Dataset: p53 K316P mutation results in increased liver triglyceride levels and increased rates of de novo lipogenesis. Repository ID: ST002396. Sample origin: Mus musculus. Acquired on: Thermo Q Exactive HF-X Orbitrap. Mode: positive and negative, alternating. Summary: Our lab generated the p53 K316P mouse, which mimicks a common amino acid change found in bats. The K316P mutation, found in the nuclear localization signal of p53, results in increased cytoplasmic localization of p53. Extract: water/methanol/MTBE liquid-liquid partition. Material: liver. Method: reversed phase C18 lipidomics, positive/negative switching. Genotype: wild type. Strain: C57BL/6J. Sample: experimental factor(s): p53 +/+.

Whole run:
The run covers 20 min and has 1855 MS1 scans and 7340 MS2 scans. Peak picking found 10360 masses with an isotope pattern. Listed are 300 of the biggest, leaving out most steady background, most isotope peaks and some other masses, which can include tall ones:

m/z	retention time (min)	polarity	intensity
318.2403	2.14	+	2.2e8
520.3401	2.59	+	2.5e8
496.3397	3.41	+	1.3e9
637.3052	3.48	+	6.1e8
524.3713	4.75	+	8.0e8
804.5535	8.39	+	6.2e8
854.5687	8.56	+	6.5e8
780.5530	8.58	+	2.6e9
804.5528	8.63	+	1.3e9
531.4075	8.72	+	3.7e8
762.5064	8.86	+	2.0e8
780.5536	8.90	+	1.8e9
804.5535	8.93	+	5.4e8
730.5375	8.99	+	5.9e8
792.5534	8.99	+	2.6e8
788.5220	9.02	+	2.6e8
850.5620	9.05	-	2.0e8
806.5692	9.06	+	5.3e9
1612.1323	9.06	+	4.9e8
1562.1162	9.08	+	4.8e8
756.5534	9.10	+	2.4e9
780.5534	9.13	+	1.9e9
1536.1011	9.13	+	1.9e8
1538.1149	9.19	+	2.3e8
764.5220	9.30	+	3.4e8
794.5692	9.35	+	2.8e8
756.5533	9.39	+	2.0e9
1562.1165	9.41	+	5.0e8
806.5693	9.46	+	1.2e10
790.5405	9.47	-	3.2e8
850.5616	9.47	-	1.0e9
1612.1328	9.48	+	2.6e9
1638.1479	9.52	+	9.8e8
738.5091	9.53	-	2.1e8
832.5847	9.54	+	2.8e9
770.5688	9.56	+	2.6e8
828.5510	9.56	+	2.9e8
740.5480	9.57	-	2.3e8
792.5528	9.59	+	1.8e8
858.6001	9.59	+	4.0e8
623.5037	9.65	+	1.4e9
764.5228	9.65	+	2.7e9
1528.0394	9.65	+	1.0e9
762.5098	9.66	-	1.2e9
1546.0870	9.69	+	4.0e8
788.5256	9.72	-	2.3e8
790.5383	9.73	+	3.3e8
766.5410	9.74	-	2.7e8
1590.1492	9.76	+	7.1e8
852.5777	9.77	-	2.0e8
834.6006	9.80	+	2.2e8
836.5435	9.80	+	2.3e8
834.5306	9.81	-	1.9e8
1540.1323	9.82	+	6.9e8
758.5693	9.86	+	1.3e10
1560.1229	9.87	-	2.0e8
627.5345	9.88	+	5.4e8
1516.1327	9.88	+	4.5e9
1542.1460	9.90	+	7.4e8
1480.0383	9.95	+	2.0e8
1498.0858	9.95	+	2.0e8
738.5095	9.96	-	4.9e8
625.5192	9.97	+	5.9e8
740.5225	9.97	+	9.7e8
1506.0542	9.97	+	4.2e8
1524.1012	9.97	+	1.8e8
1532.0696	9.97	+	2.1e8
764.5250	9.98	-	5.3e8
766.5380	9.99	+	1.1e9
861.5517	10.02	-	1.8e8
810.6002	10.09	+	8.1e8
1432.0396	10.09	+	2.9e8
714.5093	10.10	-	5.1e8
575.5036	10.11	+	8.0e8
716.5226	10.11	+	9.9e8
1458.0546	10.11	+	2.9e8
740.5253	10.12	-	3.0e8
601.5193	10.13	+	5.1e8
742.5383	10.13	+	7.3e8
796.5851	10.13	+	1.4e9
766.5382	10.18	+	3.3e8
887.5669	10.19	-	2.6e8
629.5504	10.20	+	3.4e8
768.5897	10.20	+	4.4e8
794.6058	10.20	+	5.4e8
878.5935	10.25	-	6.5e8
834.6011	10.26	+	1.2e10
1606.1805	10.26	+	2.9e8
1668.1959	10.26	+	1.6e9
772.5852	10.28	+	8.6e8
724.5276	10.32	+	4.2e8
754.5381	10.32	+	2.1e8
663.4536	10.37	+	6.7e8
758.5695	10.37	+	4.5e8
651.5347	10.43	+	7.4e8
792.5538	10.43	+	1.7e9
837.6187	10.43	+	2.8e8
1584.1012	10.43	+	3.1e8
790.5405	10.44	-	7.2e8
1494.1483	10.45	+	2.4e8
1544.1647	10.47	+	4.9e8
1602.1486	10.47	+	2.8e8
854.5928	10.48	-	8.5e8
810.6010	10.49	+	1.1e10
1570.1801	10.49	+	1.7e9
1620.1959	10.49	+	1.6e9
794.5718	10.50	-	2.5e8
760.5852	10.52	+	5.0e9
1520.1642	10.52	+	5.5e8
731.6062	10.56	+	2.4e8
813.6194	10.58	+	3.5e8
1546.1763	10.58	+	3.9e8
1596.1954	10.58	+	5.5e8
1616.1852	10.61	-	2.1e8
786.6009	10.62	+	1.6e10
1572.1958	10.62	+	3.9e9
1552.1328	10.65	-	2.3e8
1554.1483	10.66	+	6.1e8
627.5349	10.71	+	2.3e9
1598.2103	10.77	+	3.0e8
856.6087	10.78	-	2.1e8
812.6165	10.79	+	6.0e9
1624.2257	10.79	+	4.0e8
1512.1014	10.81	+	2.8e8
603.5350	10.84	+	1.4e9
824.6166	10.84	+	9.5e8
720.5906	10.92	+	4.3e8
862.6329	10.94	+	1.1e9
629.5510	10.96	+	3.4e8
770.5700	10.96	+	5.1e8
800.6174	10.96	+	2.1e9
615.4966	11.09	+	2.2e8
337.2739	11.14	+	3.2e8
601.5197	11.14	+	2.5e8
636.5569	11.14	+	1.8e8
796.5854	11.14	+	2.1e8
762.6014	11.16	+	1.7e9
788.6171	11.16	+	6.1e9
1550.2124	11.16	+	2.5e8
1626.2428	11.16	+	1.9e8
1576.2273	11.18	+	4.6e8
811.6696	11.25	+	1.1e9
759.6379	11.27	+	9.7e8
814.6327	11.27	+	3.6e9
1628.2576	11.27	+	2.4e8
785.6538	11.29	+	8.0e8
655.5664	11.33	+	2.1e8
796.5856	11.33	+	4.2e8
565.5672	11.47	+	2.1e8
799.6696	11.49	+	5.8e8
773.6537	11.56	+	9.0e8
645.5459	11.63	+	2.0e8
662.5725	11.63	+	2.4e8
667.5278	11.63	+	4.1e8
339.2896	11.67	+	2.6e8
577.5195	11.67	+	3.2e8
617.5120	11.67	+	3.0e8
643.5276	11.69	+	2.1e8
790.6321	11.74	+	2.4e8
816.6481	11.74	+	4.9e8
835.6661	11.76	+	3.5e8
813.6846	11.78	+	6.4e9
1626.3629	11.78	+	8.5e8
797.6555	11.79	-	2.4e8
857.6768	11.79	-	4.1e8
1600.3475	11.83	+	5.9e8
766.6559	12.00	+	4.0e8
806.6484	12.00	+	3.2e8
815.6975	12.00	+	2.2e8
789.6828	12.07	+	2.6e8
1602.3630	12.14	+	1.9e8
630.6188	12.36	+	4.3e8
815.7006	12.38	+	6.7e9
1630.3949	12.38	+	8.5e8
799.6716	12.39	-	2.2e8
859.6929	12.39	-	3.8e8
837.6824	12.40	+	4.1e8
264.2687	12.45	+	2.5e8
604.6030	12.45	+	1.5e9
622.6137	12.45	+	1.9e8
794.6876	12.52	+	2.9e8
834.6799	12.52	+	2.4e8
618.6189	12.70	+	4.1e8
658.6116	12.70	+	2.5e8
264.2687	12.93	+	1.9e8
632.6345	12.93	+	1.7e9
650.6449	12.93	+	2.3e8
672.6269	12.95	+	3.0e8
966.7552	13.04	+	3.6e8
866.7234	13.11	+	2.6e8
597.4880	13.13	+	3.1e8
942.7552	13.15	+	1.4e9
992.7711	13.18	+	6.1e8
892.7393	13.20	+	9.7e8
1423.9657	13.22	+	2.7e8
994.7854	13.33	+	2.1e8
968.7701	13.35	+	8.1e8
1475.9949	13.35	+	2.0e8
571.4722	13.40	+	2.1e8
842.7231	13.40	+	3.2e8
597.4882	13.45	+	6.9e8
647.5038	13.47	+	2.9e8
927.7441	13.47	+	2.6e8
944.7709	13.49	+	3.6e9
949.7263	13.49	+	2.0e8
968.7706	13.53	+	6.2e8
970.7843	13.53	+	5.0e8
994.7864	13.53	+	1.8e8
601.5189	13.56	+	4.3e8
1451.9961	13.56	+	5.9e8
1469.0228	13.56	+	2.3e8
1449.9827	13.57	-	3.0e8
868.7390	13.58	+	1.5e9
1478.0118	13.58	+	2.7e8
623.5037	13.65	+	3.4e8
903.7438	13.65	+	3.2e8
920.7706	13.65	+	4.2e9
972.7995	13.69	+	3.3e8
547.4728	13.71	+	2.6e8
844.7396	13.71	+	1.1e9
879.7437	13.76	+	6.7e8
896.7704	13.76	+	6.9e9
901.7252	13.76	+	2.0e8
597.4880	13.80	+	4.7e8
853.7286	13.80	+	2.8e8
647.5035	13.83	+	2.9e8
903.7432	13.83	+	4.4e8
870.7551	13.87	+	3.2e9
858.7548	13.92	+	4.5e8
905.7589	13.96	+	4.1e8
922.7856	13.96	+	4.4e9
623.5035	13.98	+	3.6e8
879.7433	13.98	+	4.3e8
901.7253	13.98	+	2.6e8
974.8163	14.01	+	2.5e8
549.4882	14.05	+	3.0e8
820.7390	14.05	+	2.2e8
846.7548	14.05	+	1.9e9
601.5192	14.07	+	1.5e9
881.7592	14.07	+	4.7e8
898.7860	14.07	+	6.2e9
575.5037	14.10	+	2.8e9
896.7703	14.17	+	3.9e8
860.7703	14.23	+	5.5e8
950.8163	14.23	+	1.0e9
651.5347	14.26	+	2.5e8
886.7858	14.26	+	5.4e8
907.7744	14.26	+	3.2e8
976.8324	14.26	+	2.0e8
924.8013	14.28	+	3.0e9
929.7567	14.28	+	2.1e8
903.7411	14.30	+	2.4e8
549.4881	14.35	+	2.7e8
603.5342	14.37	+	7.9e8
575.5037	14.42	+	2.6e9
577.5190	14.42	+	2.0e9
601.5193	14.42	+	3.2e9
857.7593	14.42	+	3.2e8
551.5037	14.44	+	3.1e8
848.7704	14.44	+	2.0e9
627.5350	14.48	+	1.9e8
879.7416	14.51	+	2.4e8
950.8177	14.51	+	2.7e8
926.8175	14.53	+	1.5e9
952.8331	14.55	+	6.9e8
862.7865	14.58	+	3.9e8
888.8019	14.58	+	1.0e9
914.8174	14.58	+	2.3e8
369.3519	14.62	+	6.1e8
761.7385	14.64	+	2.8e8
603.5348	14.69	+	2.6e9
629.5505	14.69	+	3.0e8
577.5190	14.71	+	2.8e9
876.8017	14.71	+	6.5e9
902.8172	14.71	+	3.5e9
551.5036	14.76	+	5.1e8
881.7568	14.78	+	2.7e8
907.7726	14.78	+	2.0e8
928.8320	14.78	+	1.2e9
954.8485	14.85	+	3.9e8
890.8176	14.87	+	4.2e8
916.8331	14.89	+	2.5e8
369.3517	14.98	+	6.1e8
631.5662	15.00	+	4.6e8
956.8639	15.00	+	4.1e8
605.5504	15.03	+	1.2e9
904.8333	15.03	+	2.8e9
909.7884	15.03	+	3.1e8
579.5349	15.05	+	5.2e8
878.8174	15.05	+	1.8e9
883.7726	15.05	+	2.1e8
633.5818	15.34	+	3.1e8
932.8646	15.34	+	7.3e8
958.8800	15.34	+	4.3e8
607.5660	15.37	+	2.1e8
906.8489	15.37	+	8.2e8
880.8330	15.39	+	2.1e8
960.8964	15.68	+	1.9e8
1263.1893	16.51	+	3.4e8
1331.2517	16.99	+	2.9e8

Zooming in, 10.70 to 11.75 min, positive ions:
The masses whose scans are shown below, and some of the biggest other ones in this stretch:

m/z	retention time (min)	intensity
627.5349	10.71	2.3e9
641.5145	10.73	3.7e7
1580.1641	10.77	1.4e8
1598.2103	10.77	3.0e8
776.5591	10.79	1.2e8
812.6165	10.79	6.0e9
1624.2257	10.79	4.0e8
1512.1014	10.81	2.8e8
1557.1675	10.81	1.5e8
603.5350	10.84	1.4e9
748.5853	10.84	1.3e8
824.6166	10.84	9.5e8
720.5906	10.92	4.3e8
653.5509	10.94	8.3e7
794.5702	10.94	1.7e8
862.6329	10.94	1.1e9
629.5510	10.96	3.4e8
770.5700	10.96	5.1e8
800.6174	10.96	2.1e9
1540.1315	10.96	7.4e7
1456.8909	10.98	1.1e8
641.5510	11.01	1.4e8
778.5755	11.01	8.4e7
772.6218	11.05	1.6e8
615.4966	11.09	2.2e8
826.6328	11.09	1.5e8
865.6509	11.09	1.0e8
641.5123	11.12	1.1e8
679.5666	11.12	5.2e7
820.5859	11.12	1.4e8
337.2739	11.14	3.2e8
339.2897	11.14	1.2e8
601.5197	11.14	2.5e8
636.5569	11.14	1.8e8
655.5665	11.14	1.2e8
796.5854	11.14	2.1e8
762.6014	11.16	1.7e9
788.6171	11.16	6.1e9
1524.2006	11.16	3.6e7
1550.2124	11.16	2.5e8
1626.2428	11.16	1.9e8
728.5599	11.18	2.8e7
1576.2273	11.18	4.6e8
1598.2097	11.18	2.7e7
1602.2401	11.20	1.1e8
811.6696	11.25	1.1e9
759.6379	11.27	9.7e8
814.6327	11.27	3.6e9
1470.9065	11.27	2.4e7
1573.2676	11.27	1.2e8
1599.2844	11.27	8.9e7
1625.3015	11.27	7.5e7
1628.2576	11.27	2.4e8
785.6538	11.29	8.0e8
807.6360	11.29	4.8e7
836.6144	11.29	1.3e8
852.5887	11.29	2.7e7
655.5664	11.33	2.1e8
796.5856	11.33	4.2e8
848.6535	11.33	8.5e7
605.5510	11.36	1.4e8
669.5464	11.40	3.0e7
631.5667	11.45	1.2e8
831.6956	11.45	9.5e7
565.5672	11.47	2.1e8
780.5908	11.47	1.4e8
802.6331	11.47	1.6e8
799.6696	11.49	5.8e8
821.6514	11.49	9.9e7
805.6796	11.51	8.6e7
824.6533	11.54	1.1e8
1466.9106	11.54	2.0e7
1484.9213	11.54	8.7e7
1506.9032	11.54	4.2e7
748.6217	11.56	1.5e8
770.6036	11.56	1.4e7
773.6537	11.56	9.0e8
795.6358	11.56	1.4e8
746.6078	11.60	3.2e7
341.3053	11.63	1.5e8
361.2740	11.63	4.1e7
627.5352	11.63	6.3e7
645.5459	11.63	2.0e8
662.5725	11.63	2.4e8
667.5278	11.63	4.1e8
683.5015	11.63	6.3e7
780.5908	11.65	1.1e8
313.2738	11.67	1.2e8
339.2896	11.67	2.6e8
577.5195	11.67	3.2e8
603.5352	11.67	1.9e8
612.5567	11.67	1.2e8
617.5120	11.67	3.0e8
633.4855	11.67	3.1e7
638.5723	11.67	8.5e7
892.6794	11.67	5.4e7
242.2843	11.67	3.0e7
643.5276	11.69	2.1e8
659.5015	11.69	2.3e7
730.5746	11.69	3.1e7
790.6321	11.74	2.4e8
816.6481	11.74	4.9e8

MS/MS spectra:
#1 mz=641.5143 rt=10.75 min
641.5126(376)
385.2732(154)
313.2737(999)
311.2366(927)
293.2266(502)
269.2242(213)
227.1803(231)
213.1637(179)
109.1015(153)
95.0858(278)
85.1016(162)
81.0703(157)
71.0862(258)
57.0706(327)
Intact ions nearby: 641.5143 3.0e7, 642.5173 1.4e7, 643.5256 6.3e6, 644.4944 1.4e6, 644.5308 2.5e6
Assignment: Ion C41H69O5+, likely [M+H]+ of C41H68O5; structure open. Class: Glycerolipids.
Assigned peaks:
m/z 57.0706 C4H9+
m/z 71.0862 C5H11+
m/z 81.0703 C6H9+
m/z 85.1016 C6H13+
m/z 95.0858 C7H11+
m/z 109.1015 C8H13+
m/z 213.1637 C16H21+
m/z 227.1803 C17H23+
m/z 293.2266 C22H29+
m/z 313.2737 C19H37O3+
m/z 641.5126 precursor

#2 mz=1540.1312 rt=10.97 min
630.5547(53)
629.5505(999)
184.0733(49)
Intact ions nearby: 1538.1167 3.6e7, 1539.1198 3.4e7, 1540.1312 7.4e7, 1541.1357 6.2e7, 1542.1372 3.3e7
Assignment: Composition C86H161N2O16P2+; not identified further. Another ion of the same compound would help confirm this. Much of the strong signal is not assigned to this ion.

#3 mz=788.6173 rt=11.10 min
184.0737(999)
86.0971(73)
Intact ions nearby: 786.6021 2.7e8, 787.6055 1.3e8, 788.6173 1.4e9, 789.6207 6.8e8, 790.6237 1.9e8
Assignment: Lipid PC 36:1 (C44H86NO8P, [M+H]+); chains and positions are not fixed.
Assigned peaks:
m/z 86.0971 C5H12N+
m/z 184.0737 C5H15NO4P+

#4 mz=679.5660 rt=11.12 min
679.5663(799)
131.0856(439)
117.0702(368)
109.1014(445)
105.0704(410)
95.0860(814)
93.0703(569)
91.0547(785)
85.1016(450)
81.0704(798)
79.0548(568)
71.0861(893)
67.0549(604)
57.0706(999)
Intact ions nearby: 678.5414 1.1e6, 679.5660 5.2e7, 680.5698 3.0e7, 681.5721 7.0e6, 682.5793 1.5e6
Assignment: Ion C45H75O4+, likely [M+H-H2O]+ of C45H76O5; structure open.
Assigned peaks:
m/z 57.0706 C4H9+
m/z 67.0549 C5H7+
m/z 71.0861 C5H11+
m/z 79.0548 C6H7+
m/z 81.0704 C6H9+
m/z 85.1016 C6H13+
m/z 91.0547 C7H7+
m/z 93.0703 C7H9+
m/z 95.0860 C7H11+
m/z 105.0704 C8H9+
m/z 109.1014 C8H13+
m/z 117.0702 C9H9+
m/z 131.0856 C10H11+
m/z 679.5663 precursor

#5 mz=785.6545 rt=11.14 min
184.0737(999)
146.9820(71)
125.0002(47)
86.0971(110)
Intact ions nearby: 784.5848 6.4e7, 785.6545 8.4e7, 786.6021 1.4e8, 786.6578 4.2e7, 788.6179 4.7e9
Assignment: Lipid SM 40:2;O2 (C45H89N2O6P, [M+H]+); chains and positions are not fixed.
Assigned peaks:
m/z 86.0971 C5H12N+
m/z 125.0002 C2H6O4P+
m/z 184.0737 C5H15NO4P+

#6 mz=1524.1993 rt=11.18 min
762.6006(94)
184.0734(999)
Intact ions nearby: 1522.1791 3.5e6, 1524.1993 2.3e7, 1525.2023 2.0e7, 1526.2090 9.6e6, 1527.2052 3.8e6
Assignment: Likely the lipid PC 34:0 (C42H84NO8P, [2M+H]+). Another ion of the same compound would help confirm this.
Assigned peaks:
m/z 184.0734 C5H15NO4P+

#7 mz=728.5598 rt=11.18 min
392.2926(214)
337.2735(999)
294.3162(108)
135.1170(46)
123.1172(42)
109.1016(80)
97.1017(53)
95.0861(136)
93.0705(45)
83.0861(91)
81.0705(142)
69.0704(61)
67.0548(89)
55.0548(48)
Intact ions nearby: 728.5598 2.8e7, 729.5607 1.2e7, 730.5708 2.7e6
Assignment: Composition C41H79NO7P+; not identified further.

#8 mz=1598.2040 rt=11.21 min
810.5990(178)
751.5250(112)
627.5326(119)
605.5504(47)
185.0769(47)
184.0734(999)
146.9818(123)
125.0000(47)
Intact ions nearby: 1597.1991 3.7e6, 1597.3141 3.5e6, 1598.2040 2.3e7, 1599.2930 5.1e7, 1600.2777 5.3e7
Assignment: Elutes with scan 3, and the two masses fit one molecule, C44H86NO8P, as [M+H]+ there and [2M+Na]+ here. Tentatively the lipid PC 36:1 (C44H86NO8P, [2M+Na]+). Another ion of the same compound would help confirm this.
Assigned peaks:
m/z 146.9818 C2H5NaO4P+

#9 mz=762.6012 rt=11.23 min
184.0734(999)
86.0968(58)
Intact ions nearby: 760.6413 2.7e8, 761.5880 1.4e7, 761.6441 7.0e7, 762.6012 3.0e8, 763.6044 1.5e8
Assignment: Elutes with scan 6, and together they fit one molecule, C42H84NO8P, as [2M+H]+ there and [M+H]+ here. Fragments are those of a phosphatidylcholine. Mass fits PC 34:0, C42H84NO8P, as [M+H]+.
Assigned peaks:
m/z 86.0968 C5H12N+
m/z 184.0734 C5H15NO4P+

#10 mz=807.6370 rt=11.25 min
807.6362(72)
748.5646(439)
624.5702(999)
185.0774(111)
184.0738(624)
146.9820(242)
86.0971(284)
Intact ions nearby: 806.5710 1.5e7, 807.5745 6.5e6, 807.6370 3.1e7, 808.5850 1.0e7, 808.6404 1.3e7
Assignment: Comes out with scan 5, and the two masses fit one molecule, C45H89N2O6P, as [M+H]+ there and [M+Na]+ here. Tentatively the lipid SM 40:2;O2 (C45H89N2O6P, [M+Na]+).
Assigned peaks:
m/z 86.0971 C5H12N+
m/z 146.9820 C2H5NaO4P+
m/z 624.5702 C40H75NNaO2+ loss of C5H14NO4P
m/z 748.5646 C42H80NNaO6P+ loss of C3H9N
m/z 807.6362 precursor

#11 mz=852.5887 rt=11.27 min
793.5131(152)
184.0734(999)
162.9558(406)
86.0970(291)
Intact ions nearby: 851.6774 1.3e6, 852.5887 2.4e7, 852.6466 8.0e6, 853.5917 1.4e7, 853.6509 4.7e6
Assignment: Likely the lipid PC 38:2 (C46H88NO8P, [M+K]+). Another ion of the same compound would help confirm this.
Assigned peaks:
m/z 86.0970 C5H12N+
m/z 162.9558 C2H5KO4P+

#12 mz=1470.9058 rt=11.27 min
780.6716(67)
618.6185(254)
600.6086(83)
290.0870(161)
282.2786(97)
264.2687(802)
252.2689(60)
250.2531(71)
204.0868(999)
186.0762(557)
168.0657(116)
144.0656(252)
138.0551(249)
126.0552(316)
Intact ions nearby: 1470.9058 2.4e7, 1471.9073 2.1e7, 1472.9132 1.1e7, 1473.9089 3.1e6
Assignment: By mass alone: 144.0656 C6H10NO3+, 126.0552 C6H8NO2+.

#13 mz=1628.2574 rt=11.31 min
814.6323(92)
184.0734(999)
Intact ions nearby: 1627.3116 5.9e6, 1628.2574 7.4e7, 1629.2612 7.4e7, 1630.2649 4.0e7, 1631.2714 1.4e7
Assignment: Elutes with scan 11, and together they fit one molecule, C46H88NO8P, as [M+K]+ there and [2M+H]+ here. Lipid PC 38:2 (C46H88NO8P, [2M+H]+); chains and positions are not fixed. Another ion of the same compound would help confirm this.
Assigned peaks:
m/z 184.0734 C5H15NO4P+

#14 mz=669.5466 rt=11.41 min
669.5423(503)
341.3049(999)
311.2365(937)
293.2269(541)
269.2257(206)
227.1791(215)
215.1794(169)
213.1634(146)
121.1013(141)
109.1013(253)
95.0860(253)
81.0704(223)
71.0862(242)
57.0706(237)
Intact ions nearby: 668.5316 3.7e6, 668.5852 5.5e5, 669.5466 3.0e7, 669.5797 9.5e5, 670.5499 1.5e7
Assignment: By mass alone: 121.1013 C9H13+, 109.1013 C8H13+, 95.0860 C7H11+, 81.0704 C6H9+, 71.0862 C5H11+, 57.0706 C4H9+.

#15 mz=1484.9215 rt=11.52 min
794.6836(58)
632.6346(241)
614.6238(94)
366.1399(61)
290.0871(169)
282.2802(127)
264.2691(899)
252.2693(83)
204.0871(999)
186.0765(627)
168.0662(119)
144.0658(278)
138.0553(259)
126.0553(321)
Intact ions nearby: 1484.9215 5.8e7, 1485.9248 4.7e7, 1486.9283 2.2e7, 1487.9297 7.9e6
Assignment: [M+H]+ of C73H133N3O27; a weak lead is CCCCCCCCCCCCCC=CC(O)C(COC1OC(CO)C(OC2OC(CO)C(OC3OC(CO)C(O)C(O)C3NC(C)=O)C(OC3(C(=O)O)CC(O)C(NC(=O)CO)C(C(O)C(O)CO)O3)C2O)C(O)C1O)NC(=O)CCCCCCCCCCCCCCCCCCCCCCC or something close to it. Class: Sphingolipids.
Assigned peaks:
m/z 126.0553 C6H8NO2+
m/z 138.0553 C7H8NO2+
m/z 144.0658 C6H10NO3+
m/z 168.0662 C8H10NO3+
m/z 186.0765 C8H12NO4+
m/z 204.0871 C8H14NO5+
m/z 252.2693 C17H34N+
m/z 264.2691 C18H34N+
m/z 282.2802 C18H36NO+
m/z 290.0871 C11H16NO8+
m/z 366.1399 C14H24NO10+

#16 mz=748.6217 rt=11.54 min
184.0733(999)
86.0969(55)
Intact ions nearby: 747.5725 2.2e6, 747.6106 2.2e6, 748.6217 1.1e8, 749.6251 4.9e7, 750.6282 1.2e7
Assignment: Level 3: PC O-34:0 | C42H86NO7P | [M+H]+.
Assigned peaks:
m/z 86.0969 C5H12N+
m/z 184.0733 C5H15NO4P+

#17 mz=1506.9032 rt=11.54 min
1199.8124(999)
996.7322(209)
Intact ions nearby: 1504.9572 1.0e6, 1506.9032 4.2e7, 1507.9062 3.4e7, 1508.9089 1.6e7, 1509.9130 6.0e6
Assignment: Appears at about the same time as scan 15, and the two masses fit one molecule, C73H133N3O27, as [M+H]+ there and [M+Na]+ here. [M+Na]+ of C73H133N3O27; a weak lead is CCCCCCCCCCCCCC=CC(O)C(COC1OC(CO)C(OC2OC(CO)C(OC3OC(CO)C(O)C(O)C3NC(C)=O)C(OC3(C(=O)O)CC(O)C(NC(=O)CO)C(C(O)C(O)CO)O3)C2O)C(O)C1O)NC(=O)CCCCCCCCCCCCCCCCCCCCCCC or something close to it.
Possible structures for C73H133N3O27 [M+Na]+ (probability):
CCCCCCCCCCCCCC=CC(O)C(COC1OC(CO)C(OC2OC(CO)C(OC3OC(CO)C(O)C(O)C3NC(C)=O)C(OC3(C(=O)O)CC(O)C(NC(=O)CO)C(C(O)C(O)CO)O3)C2O)C(O)C1O)NC(=O)CCCCCCCCCCCCCCCCCCCCCCC (0.21)
other (0.79)

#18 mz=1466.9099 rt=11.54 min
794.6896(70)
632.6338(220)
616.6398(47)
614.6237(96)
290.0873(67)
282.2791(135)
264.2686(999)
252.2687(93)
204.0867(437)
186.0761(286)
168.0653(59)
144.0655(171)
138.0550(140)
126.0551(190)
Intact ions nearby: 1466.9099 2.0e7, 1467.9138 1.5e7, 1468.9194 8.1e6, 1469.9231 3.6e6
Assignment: Elutes with scan 15, and the two masses fit one molecule, C73H133N3O27, as [M+H]+ there and [M+H-H2O]+ here. The ion is then C73H132N3O26+.
Assigned peaks:
m/z 126.0551 C6H8NO2+
m/z 138.0550 C7H8NO2+
m/z 144.0655 C6H10NO3+
m/z 168.0653 C8H10NO3+
m/z 186.0761 C8H12NO4+
m/z 204.0867 C8H14NO5+
m/z 252.2687 C17H34N+
m/z 264.2686 C18H34N+
m/z 282.2791 C18H36NO+
m/z 290.0873 C11H16NO8+

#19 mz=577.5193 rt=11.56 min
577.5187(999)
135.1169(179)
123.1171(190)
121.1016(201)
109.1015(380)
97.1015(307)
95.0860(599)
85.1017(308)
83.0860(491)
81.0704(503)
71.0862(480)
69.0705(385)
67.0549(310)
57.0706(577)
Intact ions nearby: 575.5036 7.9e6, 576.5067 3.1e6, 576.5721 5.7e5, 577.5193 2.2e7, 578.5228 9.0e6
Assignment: Ion formula probably C37H69O4+.
Assigned peaks:
m/z 57.0706 C4H9+
m/z 67.0549 C5H7+
m/z 69.0705 C5H9+
m/z 71.0862 C5H11+
m/z 81.0704 C6H9+
m/z 83.0860 C6H11+
m/z 85.1017 C6H13+
m/z 95.0860 C7H11+
m/z 97.1015 C7H13+
m/z 109.1015 C8H13+
m/z 121.1016 C9H13+
m/z 123.1171 C9H15+
m/z 135.1169 C10H15+
m/z 577.5187 precursor

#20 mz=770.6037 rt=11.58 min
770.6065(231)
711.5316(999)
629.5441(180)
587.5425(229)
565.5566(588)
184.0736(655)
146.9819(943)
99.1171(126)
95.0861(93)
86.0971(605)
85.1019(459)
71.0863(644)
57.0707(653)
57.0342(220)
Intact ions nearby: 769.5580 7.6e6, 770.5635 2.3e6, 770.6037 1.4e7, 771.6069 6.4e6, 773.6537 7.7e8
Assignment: Appears at about the same time as scan 16, and together they fit one molecule, C42H86NO7P, as [M+H]+ there and [M+Na]+ here. The ion is then C42H86NNaO7P+.
Assigned peaks:
m/z 57.0342 C3H5O+
m/z 57.0707 C4H9+
m/z 71.0863 C5H11+
m/z 85.1019 C6H13+
m/z 86.0971 C5H12N+
m/z 95.0861 C7H11+
m/z 99.1171 C7H15+
m/z 146.9819 C2H5NaO4P+
m/z 565.5566 C37H73O3+
m/z 587.5425 C39H71O3+
m/z 711.5316 C39H77NaO7P+ loss of C3H9N
m/z 770.6065 precursor

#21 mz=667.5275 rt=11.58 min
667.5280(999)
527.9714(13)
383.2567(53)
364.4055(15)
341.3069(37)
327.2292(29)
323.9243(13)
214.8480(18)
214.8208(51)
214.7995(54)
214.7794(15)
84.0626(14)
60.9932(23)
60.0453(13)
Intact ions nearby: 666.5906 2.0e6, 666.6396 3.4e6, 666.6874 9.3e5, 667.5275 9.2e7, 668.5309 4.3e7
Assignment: Composition C41H72NaO5+; not identified further. Another ion of the same compound would help confirm this.

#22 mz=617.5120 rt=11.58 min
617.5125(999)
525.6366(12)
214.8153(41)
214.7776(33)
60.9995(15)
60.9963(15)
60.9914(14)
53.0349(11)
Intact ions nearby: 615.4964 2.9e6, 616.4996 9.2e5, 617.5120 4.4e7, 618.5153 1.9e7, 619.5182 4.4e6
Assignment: Composition C37H70NaO5+; not identified further. Another ion of the same compound would help confirm this.

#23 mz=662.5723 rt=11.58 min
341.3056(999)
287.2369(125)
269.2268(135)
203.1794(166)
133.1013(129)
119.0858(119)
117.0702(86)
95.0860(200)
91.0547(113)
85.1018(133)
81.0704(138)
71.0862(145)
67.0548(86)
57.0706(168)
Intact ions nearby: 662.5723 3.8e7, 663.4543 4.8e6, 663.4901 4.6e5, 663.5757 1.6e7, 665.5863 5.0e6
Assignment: Elutes with scan 21, and the two masses fit one molecule, C41H72O5, as [M+Na]+ there and [M+NH4]+ here. C41H72O5, [M+NH4]+: DG 18:0_20:4 or an isomer (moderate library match). Compound class: diacylglycerol.
Assigned peaks:
m/z 91.0547 C7H7+
m/z 95.0860 C7H11+
m/z 117.0702 C9H9+
m/z 119.0858 C9H11+
m/z 133.1013 C10H13+
m/z 203.1794 C15H23+
m/z 269.2268 C20H29+
m/z 287.2369 C20H31O+
m/z 341.3056 C21H41O3+

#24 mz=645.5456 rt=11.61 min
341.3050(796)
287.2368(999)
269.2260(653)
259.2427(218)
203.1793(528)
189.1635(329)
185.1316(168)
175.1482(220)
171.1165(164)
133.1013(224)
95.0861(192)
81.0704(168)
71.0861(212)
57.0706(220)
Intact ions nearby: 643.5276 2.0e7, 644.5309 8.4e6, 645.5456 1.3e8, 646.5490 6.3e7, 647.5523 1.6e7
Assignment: Comes out with scan 23, and the two masses fit one molecule, C41H72O5, as [M+NH4]+ there and [M+H]+ here. That would make the ion C41H73O5+.
Assigned peaks:
m/z 57.0706 C4H9+
m/z 71.0861 C5H11+
m/z 81.0704 C6H9+
m/z 95.0861 C7H11+
m/z 133.1013 C10H13+
m/z 171.1165 C13H15+
m/z 175.1482 C13H19+
m/z 189.1635 C14H21+
m/z 203.1793 C15H23+
m/z 259.2427 C19H31+
m/z 341.3050 C21H41O3+

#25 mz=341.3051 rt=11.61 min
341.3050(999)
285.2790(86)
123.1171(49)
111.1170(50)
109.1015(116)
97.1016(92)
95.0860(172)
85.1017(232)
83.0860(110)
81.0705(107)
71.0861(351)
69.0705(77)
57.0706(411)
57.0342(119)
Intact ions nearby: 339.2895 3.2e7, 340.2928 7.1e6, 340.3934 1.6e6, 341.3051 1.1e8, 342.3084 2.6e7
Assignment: Elutes with scan 23, which has this ion among its fragments, so it may be a piece formed before the scan. From this scan alone: Composition C21H41O3+; not identified further. Class: Glycerolipids.
Assigned peaks:
m/z 57.0342 C3H5O+
m/z 57.0706 C4H9+
m/z 69.0705 C5H9+
m/z 71.0861 C5H11+
m/z 81.0705 C6H9+
m/z 83.0860 C6H11+
m/z 85.1017 C6H13+
m/z 95.0860 C7H11+
m/z 97.1016 C7H13+
m/z 109.1015 C8H13+
m/z 111.1170 C8H15+
m/z 123.1171 C9H15+
m/z 285.2790 C18H37O2+ loss of C3H4O
m/z 341.3050 precursor

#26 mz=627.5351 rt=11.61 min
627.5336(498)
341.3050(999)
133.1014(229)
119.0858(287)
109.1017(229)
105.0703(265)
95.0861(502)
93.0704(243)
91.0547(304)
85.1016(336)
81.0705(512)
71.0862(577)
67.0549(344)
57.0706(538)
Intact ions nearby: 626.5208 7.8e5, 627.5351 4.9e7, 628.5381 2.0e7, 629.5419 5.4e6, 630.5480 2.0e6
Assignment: Ion formula probably C41H71O4+.
Assigned peaks:
m/z 57.0706 C4H9+
m/z 67.0549 C5H7+
m/z 71.0862 C5H11+
m/z 81.0705 C6H9+
m/z 85.1016 C6H13+
m/z 91.0547 C7H7+
m/z 93.0704 C7H9+
m/z 95.0861 C7H11+
m/z 105.0703 C8H9+
m/z 109.1017 C8H13+
m/z 119.0858 C9H11+
m/z 133.1014 C10H13+
m/z 341.3050 C21H41O3+
m/z 627.5336 precursor

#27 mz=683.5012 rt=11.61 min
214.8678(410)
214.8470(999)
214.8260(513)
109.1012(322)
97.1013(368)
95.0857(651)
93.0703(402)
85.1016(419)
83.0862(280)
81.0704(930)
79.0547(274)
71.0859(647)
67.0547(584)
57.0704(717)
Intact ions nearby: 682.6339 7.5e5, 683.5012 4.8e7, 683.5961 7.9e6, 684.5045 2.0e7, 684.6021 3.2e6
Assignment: Comes out with scan 23, and the two masses fit one molecule, C41H72O5, as [M+NH4]+ there and [M+K]+ here. The ion is then C41H72KO5+.
Assigned peaks:
m/z 57.0704 C4H9+
m/z 67.0547 C5H7+
m/z 71.0859 C5H11+
m/z 79.0547 C6H7+
m/z 81.0704 C6H9+
m/z 83.0862 C6H11+
m/z 85.1016 C6H13+
m/z 93.0703 C7H9+
m/z 95.0857 C7H11+
m/z 97.1013 C7H13+
m/z 109.1012 C8H13+

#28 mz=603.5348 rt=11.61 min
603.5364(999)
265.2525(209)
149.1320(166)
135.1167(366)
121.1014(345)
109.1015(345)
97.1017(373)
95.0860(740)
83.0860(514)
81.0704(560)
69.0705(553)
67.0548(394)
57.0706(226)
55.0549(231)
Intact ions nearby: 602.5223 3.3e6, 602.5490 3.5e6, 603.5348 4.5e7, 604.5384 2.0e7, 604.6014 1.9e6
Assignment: Ion C39H71O4+, likely [M+H-H2O]+ of C39H72O5; structure open. Class: Glycerolipids.
Assigned peaks:
m/z 55.0549 C4H7+
m/z 57.0706 C4H9+
m/z 67.0548 C5H7+
m/z 69.0705 C5H9+
m/z 81.0704 C6H9+
m/z 83.0860 C6H11+
m/z 95.0860 C7H11+
m/z 97.1017 C7H13+
m/z 109.1015 C8H13+
m/z 121.1014 C9H13+
m/z 135.1167 C10H15+
m/z 149.1320 C11H17+
m/z 603.5364 precursor

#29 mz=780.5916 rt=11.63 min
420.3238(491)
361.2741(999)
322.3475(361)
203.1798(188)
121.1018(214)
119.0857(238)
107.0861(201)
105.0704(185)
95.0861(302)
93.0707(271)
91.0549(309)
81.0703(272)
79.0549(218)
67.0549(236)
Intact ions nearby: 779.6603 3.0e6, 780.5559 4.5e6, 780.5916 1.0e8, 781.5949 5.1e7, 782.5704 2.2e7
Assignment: Composition C45H83NO7P+; not identified further. Class: Glycerophospholipids.
Assigned peaks:
m/z 67.0549 C5H7+
m/z 79.0549 C6H7+
m/z 81.0703 C6H9+
m/z 91.0549 C7H7+
m/z 93.0707 C7H9+
m/z 95.0861 C7H11+
m/z 105.0704 C8H9+
m/z 107.0861 C8H11+
m/z 119.0857 C9H11+
m/z 121.1018 C9H13+
m/z 203.1798 C15H23+
m/z 322.3475 C22H44N+
m/z 361.2741 C23H37O3+
m/z 420.3238 C22H47NO4P+

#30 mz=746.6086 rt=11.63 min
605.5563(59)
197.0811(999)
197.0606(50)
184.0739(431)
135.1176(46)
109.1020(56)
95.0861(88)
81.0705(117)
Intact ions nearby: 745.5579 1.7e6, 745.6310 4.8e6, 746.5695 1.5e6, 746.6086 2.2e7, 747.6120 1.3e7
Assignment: Candidate ion formulas, none certain: C49H80NO4+ 0.73. Top candidate: [M+NH4]+ of C49H76O4. If C49H80NO4+: assigned ions: 197.0811 C10H13O4+, 197.0606 C13H9O2+, 135.1176 C10H15+, 109.1020 C8H13+, 95.0861 C7H11+, 81.0705 C6H9+.

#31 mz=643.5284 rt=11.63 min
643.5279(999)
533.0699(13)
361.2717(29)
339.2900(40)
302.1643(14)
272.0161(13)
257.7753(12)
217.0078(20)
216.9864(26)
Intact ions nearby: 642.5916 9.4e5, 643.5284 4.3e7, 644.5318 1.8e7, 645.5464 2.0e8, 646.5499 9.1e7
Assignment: Ion formula probably C39H72NaO5+.

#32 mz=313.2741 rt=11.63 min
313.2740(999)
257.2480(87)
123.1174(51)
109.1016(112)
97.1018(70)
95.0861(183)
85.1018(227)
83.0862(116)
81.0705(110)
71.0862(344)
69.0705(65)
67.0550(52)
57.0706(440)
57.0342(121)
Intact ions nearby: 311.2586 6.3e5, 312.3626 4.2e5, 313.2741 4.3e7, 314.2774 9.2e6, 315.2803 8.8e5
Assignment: Composition C19H37O3+; not identified further. Class: Glycerolipids.
Assigned peaks:
m/z 57.0342 C3H5O+
m/z 57.0706 C4H9+
m/z 67.0550 C5H7+
m/z 69.0705 C5H9+
m/z 71.0862 C5H11+
m/z 81.0705 C6H9+
m/z 83.0862 C6H11+
m/z 85.1018 C6H13+
m/z 95.0861 C7H11+
m/z 97.1018 C7H13+
m/z 109.1016 C8H13+
m/z 123.1174 C9H15+ loss of C10H22O3
m/z 257.2480 C16H33O2+ loss of C3H4O
m/z 313.2740 precursor

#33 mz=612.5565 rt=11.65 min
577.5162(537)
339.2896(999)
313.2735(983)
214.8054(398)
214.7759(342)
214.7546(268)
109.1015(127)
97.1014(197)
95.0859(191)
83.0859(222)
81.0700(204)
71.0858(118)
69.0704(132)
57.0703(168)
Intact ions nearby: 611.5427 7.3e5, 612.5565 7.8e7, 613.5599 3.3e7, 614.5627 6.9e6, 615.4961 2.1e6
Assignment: Comes out with scan 22, and together they fit one molecule, C37H70O5, as [M+Na]+ there and [M+NH4]+ here. So this ion is probably C37H74NO5+.

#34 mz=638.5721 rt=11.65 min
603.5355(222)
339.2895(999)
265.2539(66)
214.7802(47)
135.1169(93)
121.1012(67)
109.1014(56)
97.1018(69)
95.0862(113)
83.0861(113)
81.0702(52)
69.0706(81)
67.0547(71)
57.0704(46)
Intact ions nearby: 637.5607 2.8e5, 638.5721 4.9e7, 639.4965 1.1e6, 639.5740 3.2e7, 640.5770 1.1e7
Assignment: Comes out with scan 31, and the two masses fit one molecule, C39H72O5, as [M+Na]+ there and [M+NH4]+ here. The fragments point to diacylglycerol: DG 18:1_18:1, C39H72O5, [M+NH4]+.
Assigned peaks:
m/z 57.0704 C4H9+
m/z 67.0547 C5H7+
m/z 69.0706 C5H9+
m/z 81.0702 C6H9+
m/z 83.0861 C6H11+
m/z 95.0862 C7H11+
m/z 97.1018 C7H13+
m/z 109.1014 C8H13+
m/z 121.1012 C9H13+
m/z 135.1169 C10H15+
m/z 265.2539 C18H33O+
m/z 339.2895 C21H39O3+
m/z 603.5355 C39H71O4+ loss of H2O + NH3

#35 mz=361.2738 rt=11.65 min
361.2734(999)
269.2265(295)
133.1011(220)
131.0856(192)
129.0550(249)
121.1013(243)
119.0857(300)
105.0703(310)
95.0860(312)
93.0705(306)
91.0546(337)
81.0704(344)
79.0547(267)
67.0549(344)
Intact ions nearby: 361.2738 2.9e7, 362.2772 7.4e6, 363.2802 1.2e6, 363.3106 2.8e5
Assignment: Comes out with scan 29, which has this ion among its fragments, so it may be a piece formed before the scan. Without that clue: Composition C23H37O3+; not identified further.
Assigned peaks:
m/z 67.0549 C5H7+
m/z 79.0547 C6H7+
m/z 81.0704 C6H9+
m/z 91.0546 C7H7+
m/z 93.0705 C7H9+
m/z 95.0860 C7H11+
m/z 105.0703 C8H9+
m/z 119.0857 C9H11+
m/z 121.1013 C9H13+
m/z 129.0550 C6H9O3+
m/z 131.0856 C10H11+
m/z 133.1011 C10H13+
m/z 269.2265 C20H29+ loss of C3H8O3
m/z 361.2734 precursor

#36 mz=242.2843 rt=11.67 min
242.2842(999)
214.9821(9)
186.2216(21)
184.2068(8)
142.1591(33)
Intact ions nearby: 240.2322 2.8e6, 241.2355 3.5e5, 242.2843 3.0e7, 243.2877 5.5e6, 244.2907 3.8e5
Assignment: [M]+ of C16H36N; a weak lead is Tetrabutylammonium, CCCC[N+](CCCC)(CCCC)CCCC or something close to it. Class: Organonitrogen compounds.
Assigned peaks:
m/z 142.1591 C9H20N+ loss of C7H16
m/z 184.2068 C12H26N+ loss of C4H10
m/z 186.2216 C12H28N+ loss of C4H8
m/z 242.2842 precursor
Possible structures for C16H36N [M]+ (probability):
Tetrabutylammonium, CCCC[N+](CCCC)(CCCC)CCCC (0.37)
other (0.63)

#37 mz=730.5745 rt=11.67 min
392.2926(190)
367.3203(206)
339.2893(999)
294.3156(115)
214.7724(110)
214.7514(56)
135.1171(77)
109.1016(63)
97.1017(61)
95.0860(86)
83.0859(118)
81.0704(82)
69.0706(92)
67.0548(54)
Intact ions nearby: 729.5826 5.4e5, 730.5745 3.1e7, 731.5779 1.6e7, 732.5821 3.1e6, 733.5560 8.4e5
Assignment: Composition C41H81NO7P+; not identified further. Class: Glycerophospholipids.
Assigned peaks:
m/z 67.0548 C5H7+
m/z 69.0706 C5H9+
m/z 81.0704 C6H9+
m/z 83.0859 C6H11+
m/z 95.0860 C7H11+
m/z 97.1017 C7H13+
m/z 109.1016 C8H13+
m/z 135.1171 C10H15+
m/z 294.3156 C20H40N+
m/z 339.2893 C21H39O3+
m/z 392.2926 C20H43NO4P+

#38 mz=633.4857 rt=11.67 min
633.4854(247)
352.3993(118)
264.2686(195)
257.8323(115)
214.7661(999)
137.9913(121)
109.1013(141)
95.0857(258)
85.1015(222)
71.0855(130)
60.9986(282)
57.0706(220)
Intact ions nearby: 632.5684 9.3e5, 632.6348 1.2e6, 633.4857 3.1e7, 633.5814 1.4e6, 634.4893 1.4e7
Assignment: Elutes with scan 33, and together they fit one molecule, C37H70O5, as [M+NH4]+ there and [M+K]+ here. The ion is then C37H70KO5+.

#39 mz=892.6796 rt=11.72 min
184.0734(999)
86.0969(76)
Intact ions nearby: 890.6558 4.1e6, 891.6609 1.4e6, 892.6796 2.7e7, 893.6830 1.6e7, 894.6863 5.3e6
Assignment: Lipid PC 44:5 (C52H94NO8P, [M+H]+); chains and positions are not fixed.
Assigned peaks:
m/z 86.0969 C5H12N+
m/z 184.0734 C5H15NO4P+

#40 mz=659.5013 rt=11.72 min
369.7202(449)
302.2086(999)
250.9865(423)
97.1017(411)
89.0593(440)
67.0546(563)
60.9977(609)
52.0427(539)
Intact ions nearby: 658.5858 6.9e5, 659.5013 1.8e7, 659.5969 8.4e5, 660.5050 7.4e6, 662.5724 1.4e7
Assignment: Appears at about the same time as scan 34, and together they fit one molecule, C39H72O5, as [M+NH4]+ there and [M+K]+ here. So this ion is probably C39H72KO5+.

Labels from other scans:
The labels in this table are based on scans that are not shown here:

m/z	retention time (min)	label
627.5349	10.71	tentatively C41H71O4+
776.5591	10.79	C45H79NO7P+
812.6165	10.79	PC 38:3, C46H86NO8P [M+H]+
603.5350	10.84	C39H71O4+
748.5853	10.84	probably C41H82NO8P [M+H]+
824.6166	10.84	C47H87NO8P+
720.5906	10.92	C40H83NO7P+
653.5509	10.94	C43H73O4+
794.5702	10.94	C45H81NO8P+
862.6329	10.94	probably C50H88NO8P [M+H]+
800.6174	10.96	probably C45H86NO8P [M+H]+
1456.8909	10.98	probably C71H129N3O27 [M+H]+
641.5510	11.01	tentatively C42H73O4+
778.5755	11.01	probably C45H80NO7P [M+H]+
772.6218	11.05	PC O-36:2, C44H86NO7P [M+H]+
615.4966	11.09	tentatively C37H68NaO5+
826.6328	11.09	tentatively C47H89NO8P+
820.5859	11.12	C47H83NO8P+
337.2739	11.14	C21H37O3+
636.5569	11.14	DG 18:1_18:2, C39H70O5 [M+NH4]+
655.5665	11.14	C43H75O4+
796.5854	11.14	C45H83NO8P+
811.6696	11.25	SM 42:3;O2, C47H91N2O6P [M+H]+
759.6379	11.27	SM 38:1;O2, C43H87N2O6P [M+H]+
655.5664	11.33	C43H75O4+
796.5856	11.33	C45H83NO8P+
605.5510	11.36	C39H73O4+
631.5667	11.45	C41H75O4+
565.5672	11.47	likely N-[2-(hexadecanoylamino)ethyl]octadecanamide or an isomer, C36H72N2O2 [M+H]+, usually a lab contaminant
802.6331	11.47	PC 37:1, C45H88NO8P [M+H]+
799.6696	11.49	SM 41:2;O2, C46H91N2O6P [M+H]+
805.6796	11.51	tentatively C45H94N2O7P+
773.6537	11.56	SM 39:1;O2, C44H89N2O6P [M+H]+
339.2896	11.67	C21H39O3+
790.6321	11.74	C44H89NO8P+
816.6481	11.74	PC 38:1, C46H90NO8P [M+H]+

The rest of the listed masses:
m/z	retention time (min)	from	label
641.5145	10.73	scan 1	probably C41H68O5 [M+H]+
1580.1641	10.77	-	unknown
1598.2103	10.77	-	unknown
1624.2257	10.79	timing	probably [2M+H]+ of the molecule that gives 812.6165 (PC 38:3)
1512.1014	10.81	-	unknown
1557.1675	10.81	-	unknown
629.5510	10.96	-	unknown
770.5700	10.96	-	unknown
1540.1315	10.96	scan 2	probably C86H161N2O16P2+ (the spectrum may be mixed)
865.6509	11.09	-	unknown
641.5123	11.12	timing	probably [M+Na]+ of the molecule that gives 636.5569 (DG 18:1_18:2)
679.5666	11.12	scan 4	probably C45H76O5 [M+H-H2O]+
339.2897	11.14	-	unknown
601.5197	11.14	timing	probably [M+H-H2O]+ of the molecule that gives 636.5569 (DG 18:1_18:2)
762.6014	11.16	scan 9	PC 34:0, C42H84NO8P [M+H]+
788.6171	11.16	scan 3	PC 36:1, C44H86NO8P [M+H]+
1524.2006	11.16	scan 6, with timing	probably [2M+H]+ of the molecule that gives 762.6014 (PC 34:0)
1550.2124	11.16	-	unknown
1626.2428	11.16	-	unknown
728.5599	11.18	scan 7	probably C41H79NO7P+
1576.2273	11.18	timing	probably [2M+H]+ of the molecule that gives 788.6171 (PC 36:1)
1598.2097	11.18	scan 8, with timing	probably [2M+Na]+ of the molecule that gives 788.6171 (PC 36:1)
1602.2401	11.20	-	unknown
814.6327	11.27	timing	probably [M+H]+ of the molecule that gives 852.5887 (likely PC 38:2)
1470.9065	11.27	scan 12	unknown
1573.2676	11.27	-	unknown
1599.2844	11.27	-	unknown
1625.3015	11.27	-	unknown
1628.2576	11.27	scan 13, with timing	probably [2M+H]+ of the molecule that gives 852.5887 (likely PC 38:2)
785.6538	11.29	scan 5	SM 40:2;O2, C45H89N2O6P [M+H]+
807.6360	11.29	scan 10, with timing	probably [M+Na]+ of the molecule that gives 785.6538 (SM 40:2;O2)
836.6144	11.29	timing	probably [M+Na]+ of the molecule that gives 852.5887 (likely PC 38:2)
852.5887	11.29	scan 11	likely PC 38:2, C46H88NO8P [M+K]+
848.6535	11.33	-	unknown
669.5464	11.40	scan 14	unknown
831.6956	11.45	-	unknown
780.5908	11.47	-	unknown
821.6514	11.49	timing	probably [M+Na]+ of the molecule that gives 799.6696 (SM 41:2;O2)
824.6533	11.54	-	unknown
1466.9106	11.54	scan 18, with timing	probably [M+H-H2O]+ of the molecule that gives 1484.9213 (C73H133N3O27)
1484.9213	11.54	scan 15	tentatively CCCCCCCCCCCCCC=CC(O)C(COC1OC(CO)C(OC2OC(CO)C(OC3OC(CO)C(O)C(O)C3NC(C)=O)C(OC3(C(=O)O)CC(O)C(NC(=O)CO)C(C(O)C(O)CO)O3)C2O)C(O)C1O)NC(=O)CCCCCCCCCCCCCCCCCCCCCCC or an isomer, C73H133N3O27 [M+H]+
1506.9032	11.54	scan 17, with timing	probably [M+Na]+ of the molecule that gives 1484.9213 (C73H133N3O27)
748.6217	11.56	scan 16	PC O-34:0, C42H86NO7P [M+H]+
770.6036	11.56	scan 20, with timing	probably [M+Na]+ of the molecule that gives 748.6217 (PC O-34:0)
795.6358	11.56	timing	probably [M+Na]+ of the molecule that gives 773.6537 (SM 39:1;O2)
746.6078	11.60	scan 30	unknown
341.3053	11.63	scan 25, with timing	C21H41O3+, probably an in-source fragment of the molecule that gives 662.5725 (tentatively DG 18:0_20:4 or an isomer)
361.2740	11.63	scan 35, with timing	C23H37O3+, probably an in-source fragment of the molecule that gives 780.5908 (C45H83NO7P+)
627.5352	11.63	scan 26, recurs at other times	tentatively C41H71O4+ (perhaps background, or a peak's tail)
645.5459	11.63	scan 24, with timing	probably [M+H]+ of the molecule that gives 662.5725 (tentatively DG 18:0_20:4 or an isomer)
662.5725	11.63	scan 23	tentatively DG 18:0_20:4 or an isomer, C41H72O5 [M+NH4]+
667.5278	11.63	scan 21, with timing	probably [M+Na]+ of the molecule that gives 662.5725 (tentatively DG 18:0_20:4 or an isomer)
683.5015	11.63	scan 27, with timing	probably [M+K]+ of the molecule that gives 662.5725 (tentatively DG 18:0_20:4 or an isomer)
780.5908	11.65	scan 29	C45H83NO7P+
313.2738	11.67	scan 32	C19H37O3+
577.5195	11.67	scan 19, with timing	probably [M+H-H2O]+ of the molecule that gives 612.5567 (C37H70O5)
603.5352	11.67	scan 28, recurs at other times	probably C39H72O5 [M+H-H2O]+ (perhaps background, or a peak's tail)
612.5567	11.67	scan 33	probably C37H70O5 [M+NH4]+
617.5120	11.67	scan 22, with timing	probably [M+Na]+ of the molecule that gives 612.5567 (C37H70O5)
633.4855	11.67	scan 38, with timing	probably [M+K]+ of the molecule that gives 612.5567 (C37H70O5)
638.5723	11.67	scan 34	DG 18:1_18:1, C39H72O5 [M+NH4]+
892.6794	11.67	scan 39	PC 44:5, C52H94NO8P [M+H]+
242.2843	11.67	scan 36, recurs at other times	tentatively Tetrabutylammonium or an isomer, C16H36N [M]+, usually a lab contaminant (perhaps background, or a peak's tail)
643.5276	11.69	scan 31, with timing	probably [M+Na]+ of the molecule that gives 638.5723 (DG 18:1_18:1)
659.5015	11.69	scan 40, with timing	probably [M+K]+ of the molecule that gives 638.5723 (DG 18:1_18:1)
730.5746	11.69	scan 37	C41H81NO7P+

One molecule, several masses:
- At 10.79 min, 2 masses probably come from one molecule, PC 38:3 (C46H86NO8P): 812.6165 [M+H]+ and 1624.2257 [2M+H]+.
- At 11.14 min, 3 masses probably come from one molecule, DG 18:1_18:2 (C39H70O5): 636.5569 [M+NH4]+, 641.5123 [M+Na]+ and 601.5197 [M+H-H2O]+.
- At 11.16 min, 3 masses probably come from one molecule, PC 36:1 (C44H86NO8P): 788.6171 [M+H]+, 1576.2273 [2M+H]+ and 1598.2097 [2M+Na]+.
- At 11.16 min, 2 masses probably come from one molecule, PC 34:0 (C42H84NO8P): 762.6014 [M+H]+ and 1524.2006 [2M+H]+.
- At 11.29 min, 2 masses probably come from one molecule, SM 40:2;O2 (C45H89N2O6P): 785.6538 [M+H]+ and 807.6360 [M+Na]+.
- At 11.29 min, 4 masses probably come from one molecule, likely PC 38:2 (C46H88NO8P): 852.5887 [M+K]+, 814.6327 [M+H]+, 836.6144 [M+Na]+ and 1628.2576 [2M+H]+.
- At 11.49 min, 2 masses probably come from one molecule, SM 41:2;O2 (C46H91N2O6P): 799.6696 [M+H]+ and 821.6514 [M+Na]+.
- At 11.54 min, 3 masses probably come from one molecule, tentatively CCCCCCCCCCCCCC=CC(O)C(COC1OC(CO)C(OC2OC(CO)C(OC3OC(CO)C(O)C(O)C3NC(C)=O)C(OC3(C(=O)O)CC(O)C(NC(=O)CO)C(C(O)C(O)CO)O3)C2O)C(O)C1O)NC(=O)CCCCCCCCCCCCCCCCCCCCCCC or an isomer (C73H133N3O27): 1484.9213 [M+H]+, 1506.9032 [M+Na]+ and 1466.9106 [M+H-H2O]+.
- At 11.56 min, 2 masses probably come from one molecule, PC O-34:0 (C42H86NO7P): 748.6217 [M+H]+ and 770.6036 [M+Na]+.
- At 11.56 min, 2 masses probably come from one molecule, SM 39:1;O2 (C44H89N2O6P): 773.6537 [M+H]+ and 795.6358 [M+Na]+.
- At 11.63 min, 5 masses probably come from one molecule, tentatively DG 18:0_20:4 or an isomer (C41H72O5): 662.5725 [M+NH4]+, 645.5459 [M+H]+, 667.5278 [M+Na]+, 683.5015 [M+K]+ and 341.3053 fragment.
- At 11.67 min, 3 masses probably come from one molecule, DG 18:1_18:1 (C39H72O5): 638.5723 [M+NH4]+, 643.5276 [M+Na]+ and 659.5015 [M+K]+.
- At 11.67 min, 4 masses probably come from one molecule, C37H70O5: 612.5567 [M+NH4]+, 617.5120 [M+Na]+, 633.4855 [M+K]+ and 577.5195 [M+H-H2O]+.